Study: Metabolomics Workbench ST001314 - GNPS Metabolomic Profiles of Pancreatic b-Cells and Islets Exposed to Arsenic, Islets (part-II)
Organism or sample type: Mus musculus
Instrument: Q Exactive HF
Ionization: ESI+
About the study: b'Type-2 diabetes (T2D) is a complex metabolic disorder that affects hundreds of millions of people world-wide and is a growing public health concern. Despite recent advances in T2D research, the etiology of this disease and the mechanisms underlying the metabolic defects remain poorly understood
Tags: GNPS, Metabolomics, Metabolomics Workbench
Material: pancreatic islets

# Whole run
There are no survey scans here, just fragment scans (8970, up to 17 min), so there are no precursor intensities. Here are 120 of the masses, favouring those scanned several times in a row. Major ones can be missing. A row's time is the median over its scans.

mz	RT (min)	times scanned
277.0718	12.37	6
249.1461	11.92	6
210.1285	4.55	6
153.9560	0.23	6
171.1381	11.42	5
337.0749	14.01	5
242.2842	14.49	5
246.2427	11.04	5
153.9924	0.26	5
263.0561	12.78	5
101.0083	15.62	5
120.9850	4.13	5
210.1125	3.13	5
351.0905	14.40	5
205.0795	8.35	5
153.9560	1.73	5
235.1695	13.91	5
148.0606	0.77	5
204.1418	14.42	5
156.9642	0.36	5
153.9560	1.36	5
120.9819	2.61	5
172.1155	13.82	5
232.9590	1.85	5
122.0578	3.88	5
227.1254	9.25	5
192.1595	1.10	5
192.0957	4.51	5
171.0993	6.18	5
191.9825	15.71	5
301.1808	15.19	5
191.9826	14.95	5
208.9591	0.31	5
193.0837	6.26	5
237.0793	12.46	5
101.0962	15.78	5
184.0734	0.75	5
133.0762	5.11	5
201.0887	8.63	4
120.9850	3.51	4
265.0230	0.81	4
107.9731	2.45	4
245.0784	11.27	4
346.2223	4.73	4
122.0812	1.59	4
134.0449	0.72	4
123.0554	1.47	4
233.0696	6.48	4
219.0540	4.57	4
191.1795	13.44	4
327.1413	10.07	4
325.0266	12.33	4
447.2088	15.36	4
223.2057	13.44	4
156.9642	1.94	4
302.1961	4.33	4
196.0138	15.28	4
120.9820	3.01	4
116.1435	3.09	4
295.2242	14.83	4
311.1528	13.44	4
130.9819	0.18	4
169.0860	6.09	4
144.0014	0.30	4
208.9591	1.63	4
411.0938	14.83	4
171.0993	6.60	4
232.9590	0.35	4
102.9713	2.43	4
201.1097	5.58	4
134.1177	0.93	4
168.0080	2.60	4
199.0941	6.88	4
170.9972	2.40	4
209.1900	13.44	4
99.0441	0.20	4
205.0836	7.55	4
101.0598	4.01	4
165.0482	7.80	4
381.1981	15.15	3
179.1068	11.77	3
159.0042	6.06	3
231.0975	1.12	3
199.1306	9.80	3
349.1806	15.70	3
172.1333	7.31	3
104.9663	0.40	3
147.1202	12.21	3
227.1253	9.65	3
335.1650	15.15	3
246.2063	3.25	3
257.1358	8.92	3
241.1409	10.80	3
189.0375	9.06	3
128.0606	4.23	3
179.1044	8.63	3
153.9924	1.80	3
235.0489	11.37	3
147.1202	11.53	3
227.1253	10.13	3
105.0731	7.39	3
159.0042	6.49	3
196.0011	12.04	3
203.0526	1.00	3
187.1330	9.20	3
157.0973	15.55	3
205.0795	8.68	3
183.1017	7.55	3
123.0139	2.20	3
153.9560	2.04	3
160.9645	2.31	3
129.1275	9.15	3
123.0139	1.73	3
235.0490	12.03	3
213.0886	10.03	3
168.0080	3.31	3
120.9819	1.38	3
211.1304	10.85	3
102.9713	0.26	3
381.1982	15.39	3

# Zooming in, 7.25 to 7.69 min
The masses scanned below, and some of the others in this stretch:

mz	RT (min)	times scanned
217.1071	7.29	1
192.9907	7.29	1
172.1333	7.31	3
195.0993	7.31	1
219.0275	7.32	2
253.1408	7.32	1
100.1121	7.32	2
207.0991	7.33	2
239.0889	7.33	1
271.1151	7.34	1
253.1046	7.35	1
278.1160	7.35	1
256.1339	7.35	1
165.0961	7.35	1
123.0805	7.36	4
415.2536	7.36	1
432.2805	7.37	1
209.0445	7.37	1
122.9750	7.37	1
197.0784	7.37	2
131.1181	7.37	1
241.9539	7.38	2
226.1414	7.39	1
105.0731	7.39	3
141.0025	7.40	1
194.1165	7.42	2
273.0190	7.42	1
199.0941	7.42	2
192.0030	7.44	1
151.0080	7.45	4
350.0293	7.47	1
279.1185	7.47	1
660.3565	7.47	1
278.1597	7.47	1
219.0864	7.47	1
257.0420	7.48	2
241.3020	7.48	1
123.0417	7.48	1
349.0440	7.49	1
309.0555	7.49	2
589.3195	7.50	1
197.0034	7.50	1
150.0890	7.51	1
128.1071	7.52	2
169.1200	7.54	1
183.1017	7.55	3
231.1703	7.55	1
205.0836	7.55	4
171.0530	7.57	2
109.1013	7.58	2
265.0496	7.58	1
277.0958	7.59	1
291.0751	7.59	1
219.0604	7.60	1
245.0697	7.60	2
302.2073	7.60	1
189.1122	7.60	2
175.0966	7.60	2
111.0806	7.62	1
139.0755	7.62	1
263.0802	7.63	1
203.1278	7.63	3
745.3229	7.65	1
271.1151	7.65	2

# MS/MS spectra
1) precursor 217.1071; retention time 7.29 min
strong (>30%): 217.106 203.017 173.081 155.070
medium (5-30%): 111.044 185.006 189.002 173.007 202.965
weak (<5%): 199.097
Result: Mass differences fit H2O to 199.097. Assigned product ions: 199.097 C10H15O4+, 173.081 C8H13O4+, 155.070 C8H11O3+, 111.044 C6H7O2+. Ion formula probably C10H17O5+.
Candidates, with the chance of each:
- Lactone G (AA-DEG), O=C1CCCCC(=O)OCCOCCO1 as [M+H]+: 0.20
- bis(2-hydroxyethyl) hexanedioate, O=C(CCCCC(=O)OCCO)OCCO as [M+H-H2O]+: 0.13
- other: 0.67

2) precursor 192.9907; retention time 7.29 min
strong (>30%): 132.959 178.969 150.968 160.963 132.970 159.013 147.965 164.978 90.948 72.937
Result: Reads as inorganic or metal-containing ion.

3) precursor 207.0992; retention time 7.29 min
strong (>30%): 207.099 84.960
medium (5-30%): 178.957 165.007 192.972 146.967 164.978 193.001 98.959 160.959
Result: Ion formula C10H16NaO3+; adduct and structure open. Another ion of the same compound would help confirm this. Much of the strong signal is not assigned to this ion.

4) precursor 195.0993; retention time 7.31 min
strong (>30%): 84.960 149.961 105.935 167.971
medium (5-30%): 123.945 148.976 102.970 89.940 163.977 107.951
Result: Reads as inorganic or metal-containing ion.

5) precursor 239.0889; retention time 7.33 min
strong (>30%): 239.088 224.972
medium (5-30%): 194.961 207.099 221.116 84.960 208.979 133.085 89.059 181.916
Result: Ion formula probably C10H16NaO5+. The call may need more than this one scan.

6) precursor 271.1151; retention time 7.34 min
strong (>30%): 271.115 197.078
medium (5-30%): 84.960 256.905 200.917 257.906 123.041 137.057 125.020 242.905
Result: Ion formula probably C11H20NaO6+. The call may need more than this one scan.

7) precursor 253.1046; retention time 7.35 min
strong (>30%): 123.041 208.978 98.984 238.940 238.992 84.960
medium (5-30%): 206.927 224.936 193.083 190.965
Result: Reads as inorganic or metal-containing ion. This scan alone may not settle the call.

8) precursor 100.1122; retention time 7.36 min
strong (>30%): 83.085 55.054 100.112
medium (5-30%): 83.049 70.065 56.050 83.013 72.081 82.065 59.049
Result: Mass differences fit NH3 to 83.085, C2H7N to 55.054. Fragment formulas: 83.085 C6H11+, 70.065 C4H8N+, 56.050 C3H6N+, 55.054 C4H7+. Tentatively Cyclohexylamine, NC1CCCCC1 (C6H13N, [M+H]+). Class: Organonitrogen compounds.
Candidates for C6H13N [M+H]+, with the chance of each:
- Cyclohexylamine, NC1CCCCC1: 0.62
- other: 0.38

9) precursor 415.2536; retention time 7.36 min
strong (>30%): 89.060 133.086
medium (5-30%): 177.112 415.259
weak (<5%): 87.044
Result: Peaks explained: 177.112 C8H17O4+, 133.086 C6H13O3+, 89.060 C4H9O2+. Level 2: Nonaethylene glycol | C18H38O10 | [M+H]+ | O(CCOCCO)CCOCCOCCOCCOCCOCCOCCO. Class: Organooxygen compounds.

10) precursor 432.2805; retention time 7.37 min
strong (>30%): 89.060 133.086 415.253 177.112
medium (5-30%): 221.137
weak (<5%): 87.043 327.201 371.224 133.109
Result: Appears at about the same time as scan 9, and the two masses fit one molecule, C18H38O10, as [M+H]+ there and [M+NH4]+ here. Mass differences fit NH3 to 415.253. Peaks explained: 415.253 C18H39O10+, 221.137 C10H21O5+, 177.112 C8H17O4+, 133.086 C6H13O3+, 89.060 C4H9O2+, 87.043 C4H7O2+. [M+NH4]+ of C18H38O10, probably Nonaethylene glycol, OCCOCCOCCOCCOCCOCCOCCOCCOCCO. Class: Organooxygen compounds.
Candidates for C18H38O10 [M+NH4]+, with the chance of each:
- Nonaethylene glycol, OCCOCCOCCOCCOCCOCCOCCOCCOCCO: 0.88
- other: 0.12

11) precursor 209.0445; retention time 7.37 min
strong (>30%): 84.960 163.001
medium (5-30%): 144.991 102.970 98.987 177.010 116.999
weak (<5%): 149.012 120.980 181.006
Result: Probably not a sample metabolite as such: calcium adduct ion, CaC5H12N3O2Na+.

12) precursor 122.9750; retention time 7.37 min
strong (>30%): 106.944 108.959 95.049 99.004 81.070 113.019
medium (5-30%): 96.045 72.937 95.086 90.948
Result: Mass differences fit CH4O to 90.948. No confident formula. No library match.

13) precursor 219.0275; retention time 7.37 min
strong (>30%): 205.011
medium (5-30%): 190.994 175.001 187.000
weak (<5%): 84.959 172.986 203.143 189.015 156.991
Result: Mass differences fit CH4O to 187.000. Formula candidates: C5H8N4O4P+ 0.18. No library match.

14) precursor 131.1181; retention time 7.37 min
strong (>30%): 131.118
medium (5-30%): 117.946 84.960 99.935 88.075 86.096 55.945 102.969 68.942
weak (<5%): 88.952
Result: Mass differences fit CH3NO to 86.096. Assigned ions: 88.075 C4H10NO+, 86.096 C5H12N+. Ion formula probably C6H15N2O+.

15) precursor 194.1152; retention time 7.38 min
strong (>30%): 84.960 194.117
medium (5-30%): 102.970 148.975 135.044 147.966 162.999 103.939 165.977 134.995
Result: Ion formula C9H17NNaO2+; adduct and structure open. Another ion of the same compound would help confirm this. Much of the strong signal is not assigned to this ion.

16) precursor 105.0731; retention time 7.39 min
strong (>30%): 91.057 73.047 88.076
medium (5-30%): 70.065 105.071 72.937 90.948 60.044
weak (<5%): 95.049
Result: Mass differences fit CH4O to 73.047. No confident formula. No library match.

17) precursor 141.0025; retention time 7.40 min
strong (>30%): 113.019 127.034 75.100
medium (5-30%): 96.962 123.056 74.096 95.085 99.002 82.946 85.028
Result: No confident formula. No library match.

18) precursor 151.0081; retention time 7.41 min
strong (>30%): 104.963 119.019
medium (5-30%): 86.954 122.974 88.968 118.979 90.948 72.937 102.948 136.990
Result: Reads as inorganic or metal-containing ion.

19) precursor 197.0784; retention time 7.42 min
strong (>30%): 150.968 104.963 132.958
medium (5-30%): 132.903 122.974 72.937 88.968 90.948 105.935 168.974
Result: Reads as inorganic or metal-containing ion.

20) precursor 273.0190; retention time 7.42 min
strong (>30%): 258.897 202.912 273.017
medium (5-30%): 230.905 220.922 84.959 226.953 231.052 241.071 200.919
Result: Reads as inorganic or metal-containing ion.

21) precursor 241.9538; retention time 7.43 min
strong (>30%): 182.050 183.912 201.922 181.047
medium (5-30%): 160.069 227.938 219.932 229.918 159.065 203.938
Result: Reads as inorganic or metal-containing ion. This scan alone may not settle the call.

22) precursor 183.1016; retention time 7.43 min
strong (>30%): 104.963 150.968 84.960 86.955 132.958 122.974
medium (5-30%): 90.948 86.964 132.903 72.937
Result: Ion formula probably C10H15O3+. The call may need more than this one scan. Much of the strong signal is not assigned to this ion.

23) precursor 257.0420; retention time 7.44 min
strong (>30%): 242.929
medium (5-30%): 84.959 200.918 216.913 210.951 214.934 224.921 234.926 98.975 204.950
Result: Ion formula C9H14KO6+; adduct and structure open. Another ion of the same compound would help confirm this. Much of the strong signal is not assigned to this ion.

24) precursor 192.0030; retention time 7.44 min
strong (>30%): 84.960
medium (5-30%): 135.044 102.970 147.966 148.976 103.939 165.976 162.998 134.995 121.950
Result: Reads as inorganic or metal-containing ion.

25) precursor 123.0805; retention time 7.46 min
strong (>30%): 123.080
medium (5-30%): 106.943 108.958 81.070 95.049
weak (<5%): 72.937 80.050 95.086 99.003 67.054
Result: Mass differences fit CO to 95.086, C2H4 to 95.049, C2H2O to 81.070. Fragments: 95.049 C6H7O+, 81.070 C6H9+. Likely formula C8H10O ([M+H]+, ion C8H11O+).

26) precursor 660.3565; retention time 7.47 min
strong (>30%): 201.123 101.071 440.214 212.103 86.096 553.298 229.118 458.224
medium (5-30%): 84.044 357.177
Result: Fragment formulas: 553.298 C25H41N6O8+, 229.118 C10H17N2O4+, 212.103 C9H14N3O3+, 201.123 C9H17N2O3+, 101.071 C4H9N2O+, 86.096 C5H12N+. Likely formula C28H49N7O11 ([M+H]+, ion C28H50N7O11+).

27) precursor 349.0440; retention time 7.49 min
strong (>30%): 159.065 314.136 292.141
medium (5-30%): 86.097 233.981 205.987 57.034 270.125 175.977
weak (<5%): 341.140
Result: No confident formula. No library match.

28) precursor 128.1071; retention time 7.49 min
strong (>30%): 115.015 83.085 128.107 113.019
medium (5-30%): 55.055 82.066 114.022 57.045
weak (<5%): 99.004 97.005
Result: Mass differences fit CH3NO to 83.085. Ion formula probably C7H14NO+.

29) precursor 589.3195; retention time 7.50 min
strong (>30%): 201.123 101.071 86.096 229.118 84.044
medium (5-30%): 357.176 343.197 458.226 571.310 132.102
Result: Fragment formulas: 229.118 C10H17N2O4+, 201.123 C9H17N2O3+, 101.071 C4H9N2O+, 86.096 C5H12N+. Likely formula C25H44N6O10 ([M+H]+, ion C25H45N6O10+). Class: Carboxylic acids and derivatives.

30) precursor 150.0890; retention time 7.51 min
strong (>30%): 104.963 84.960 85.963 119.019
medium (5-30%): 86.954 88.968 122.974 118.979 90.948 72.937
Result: Ion formula probably C7H13NNaO+. Another ion of the same compound would help confirm this. Much of the strong signal is not assigned to this ion.

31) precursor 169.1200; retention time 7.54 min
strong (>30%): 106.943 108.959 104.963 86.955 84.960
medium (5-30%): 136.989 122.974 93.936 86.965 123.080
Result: No confident formula. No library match.

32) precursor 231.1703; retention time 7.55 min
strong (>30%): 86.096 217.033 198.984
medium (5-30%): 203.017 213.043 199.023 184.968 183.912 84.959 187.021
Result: Ion formula probably C11H23N2O3+. Much of the strong signal is not assigned to this ion.

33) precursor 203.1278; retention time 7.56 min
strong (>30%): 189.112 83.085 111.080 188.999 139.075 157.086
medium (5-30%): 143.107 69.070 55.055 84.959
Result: Fragments: 189.112 C9H17O4+, 111.080 C7H11O+, 83.085 C6H11+. Likely formula C10H18O4 ([M+H]+, ion C10H19O4+).

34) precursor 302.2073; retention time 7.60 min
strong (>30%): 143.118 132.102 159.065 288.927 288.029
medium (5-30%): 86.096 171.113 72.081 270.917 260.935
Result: Assigned product ions: 171.113 C8H15N2O2+, 159.065 C7H11O4+, 143.118 C7H15N2O+, 132.102 C6H14NO2+, 86.096 C5H12N+, 72.081 C4H10N+. Likely formula C14H27N3O4 ([M+H]+, ion C14H28N3O4+).

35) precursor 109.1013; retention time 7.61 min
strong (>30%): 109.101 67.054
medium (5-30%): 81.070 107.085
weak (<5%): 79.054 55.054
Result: Fragment formulas: 81.070 C6H9+, 79.054 C6H7+, 67.054 C5H7+, 55.054 C4H7+. Ion formula C8H13+; adduct and structure open.

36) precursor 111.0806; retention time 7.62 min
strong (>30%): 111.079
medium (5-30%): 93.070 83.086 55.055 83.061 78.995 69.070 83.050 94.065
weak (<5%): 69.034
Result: Peaks explained: 93.070 C7H9+, 83.086 C6H11+, 55.055 C4H7+. Ion formula C7H11O+; adduct and structure open. May be an in-source fragment.

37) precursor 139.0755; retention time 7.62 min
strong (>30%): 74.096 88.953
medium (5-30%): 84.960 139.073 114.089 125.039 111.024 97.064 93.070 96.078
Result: Ion formula C8H11O2+; adduct and structure open. May be an in-source fragment. Much of the strong signal is not assigned to this ion.

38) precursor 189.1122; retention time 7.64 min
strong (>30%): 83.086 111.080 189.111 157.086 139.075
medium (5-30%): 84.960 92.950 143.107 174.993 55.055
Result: Assigned product ions: 157.086 C8H13O3+, 143.107 C8H15O2+, 139.075 C8H11O2+, 111.080 C7H11O+, 83.086 C6H11+, 55.055 C4H7+. Ion formula C9H17O4+; adduct and structure open. May be an in-source fragment.

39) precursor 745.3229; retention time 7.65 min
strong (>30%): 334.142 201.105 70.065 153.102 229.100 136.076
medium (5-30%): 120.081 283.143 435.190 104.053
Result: Assigned product ions: 201.105 C9H17N2OS+, 153.102 C8H13N2O+, 70.065 C4H8N+. Ion formula probably C35H49N6O10S+.

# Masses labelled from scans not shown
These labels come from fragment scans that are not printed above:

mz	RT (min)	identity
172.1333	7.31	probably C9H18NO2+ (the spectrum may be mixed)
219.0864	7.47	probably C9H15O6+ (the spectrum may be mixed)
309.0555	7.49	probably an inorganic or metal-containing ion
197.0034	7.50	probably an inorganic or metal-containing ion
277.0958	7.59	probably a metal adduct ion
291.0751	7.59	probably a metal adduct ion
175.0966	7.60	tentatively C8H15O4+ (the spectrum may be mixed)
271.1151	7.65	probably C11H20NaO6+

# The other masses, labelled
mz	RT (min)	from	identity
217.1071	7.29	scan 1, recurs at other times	tentatively C10H17O5+ (perhaps background, or a peak's tail)
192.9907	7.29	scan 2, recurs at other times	probably an inorganic or metal-containing ion (perhaps background, or a peak's tail)
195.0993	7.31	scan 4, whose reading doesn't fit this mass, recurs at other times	unknown (perhaps background, or a peak's tail)
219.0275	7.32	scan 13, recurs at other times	unknown (perhaps background, or a peak's tail)
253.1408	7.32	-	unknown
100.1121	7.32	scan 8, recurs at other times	tentatively Cyclohexylamine, C6H13N [M+H]+, usually a lab contaminant (perhaps background, or a peak's tail)
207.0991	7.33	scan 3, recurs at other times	probably C10H16NaO3+ (the spectrum may be mixed) (perhaps background, or a peak's tail)
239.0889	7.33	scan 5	tentatively C10H16NaO5+
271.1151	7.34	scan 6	tentatively C11H20NaO6+
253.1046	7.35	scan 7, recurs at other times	probably an inorganic or metal-containing ion (perhaps background, or a peak's tail)
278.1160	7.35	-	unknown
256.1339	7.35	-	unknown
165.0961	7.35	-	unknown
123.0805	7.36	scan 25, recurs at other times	probably C8H10O [M+H]+ (perhaps background, or a peak's tail)
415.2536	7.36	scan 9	putatively Nonaethylene glycol, C18H38O10 [M+H]+, usually a lab contaminant
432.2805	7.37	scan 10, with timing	probably [M+NH4]+ of the molecule that gives 415.2536 (putatively Nonaethylene glycol), usually a lab contaminant
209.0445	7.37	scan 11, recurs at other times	probably a calcium adduct ion (perhaps background, or a peak's tail)
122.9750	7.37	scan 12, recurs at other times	unknown (perhaps background, or a peak's tail)
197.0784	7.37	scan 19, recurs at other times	probably an inorganic or metal-containing ion (perhaps background, or a peak's tail)
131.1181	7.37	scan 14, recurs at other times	tentatively C6H15N2O+ (perhaps background, or a peak's tail)
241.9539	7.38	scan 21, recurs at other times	probably an inorganic or metal-containing ion (perhaps background, or a peak's tail)
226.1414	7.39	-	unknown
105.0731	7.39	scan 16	unknown
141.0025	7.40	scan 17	unknown
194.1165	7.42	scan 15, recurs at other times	probably C9H17NNaO2+ (the spectrum may be mixed) (perhaps background, or a peak's tail)
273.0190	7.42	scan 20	probably an inorganic or metal-containing ion
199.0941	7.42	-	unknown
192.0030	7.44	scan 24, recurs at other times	probably an inorganic or metal-containing ion (perhaps background, or a peak's tail)
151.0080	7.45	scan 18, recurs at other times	probably an inorganic or metal-containing ion (perhaps background, or a peak's tail)
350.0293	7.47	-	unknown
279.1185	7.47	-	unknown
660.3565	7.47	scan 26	probably C28H49N7O11 [M+H]+
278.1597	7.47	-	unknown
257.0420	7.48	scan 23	probably C9H14KO6+ (the spectrum may be mixed)
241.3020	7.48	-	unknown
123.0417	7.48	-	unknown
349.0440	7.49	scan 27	unknown
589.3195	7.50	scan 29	probably C25H44N6O10 [M+H]+
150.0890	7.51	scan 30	tentatively C7H13NNaO+ (the spectrum may be mixed)
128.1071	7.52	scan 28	tentatively C7H14NO+
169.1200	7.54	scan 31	unknown
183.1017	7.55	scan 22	tentatively C10H15O3+ (the spectrum may be mixed)
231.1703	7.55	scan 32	tentatively C11H23N2O3+ (the spectrum may be mixed)
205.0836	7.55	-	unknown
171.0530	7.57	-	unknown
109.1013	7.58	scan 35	C8H13+
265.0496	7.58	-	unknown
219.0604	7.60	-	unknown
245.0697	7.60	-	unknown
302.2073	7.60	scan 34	probably C14H27N3O4 [M+H]+
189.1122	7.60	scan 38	C9H17O4+
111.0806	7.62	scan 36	C7H11O+
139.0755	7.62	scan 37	probably C8H11O2+ (the spectrum may be mixed)
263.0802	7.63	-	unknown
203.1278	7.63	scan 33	probably C10H18O4 [M+H]+
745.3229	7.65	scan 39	tentatively C35H49N6O10S+

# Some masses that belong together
- At 7.36 min, 2 masses probably come from one molecule, putatively Nonaethylene glycol (C18H38O10), usually a lab contaminant: 415.2536 [M+H]+ and 432.2805 [M+NH4]+.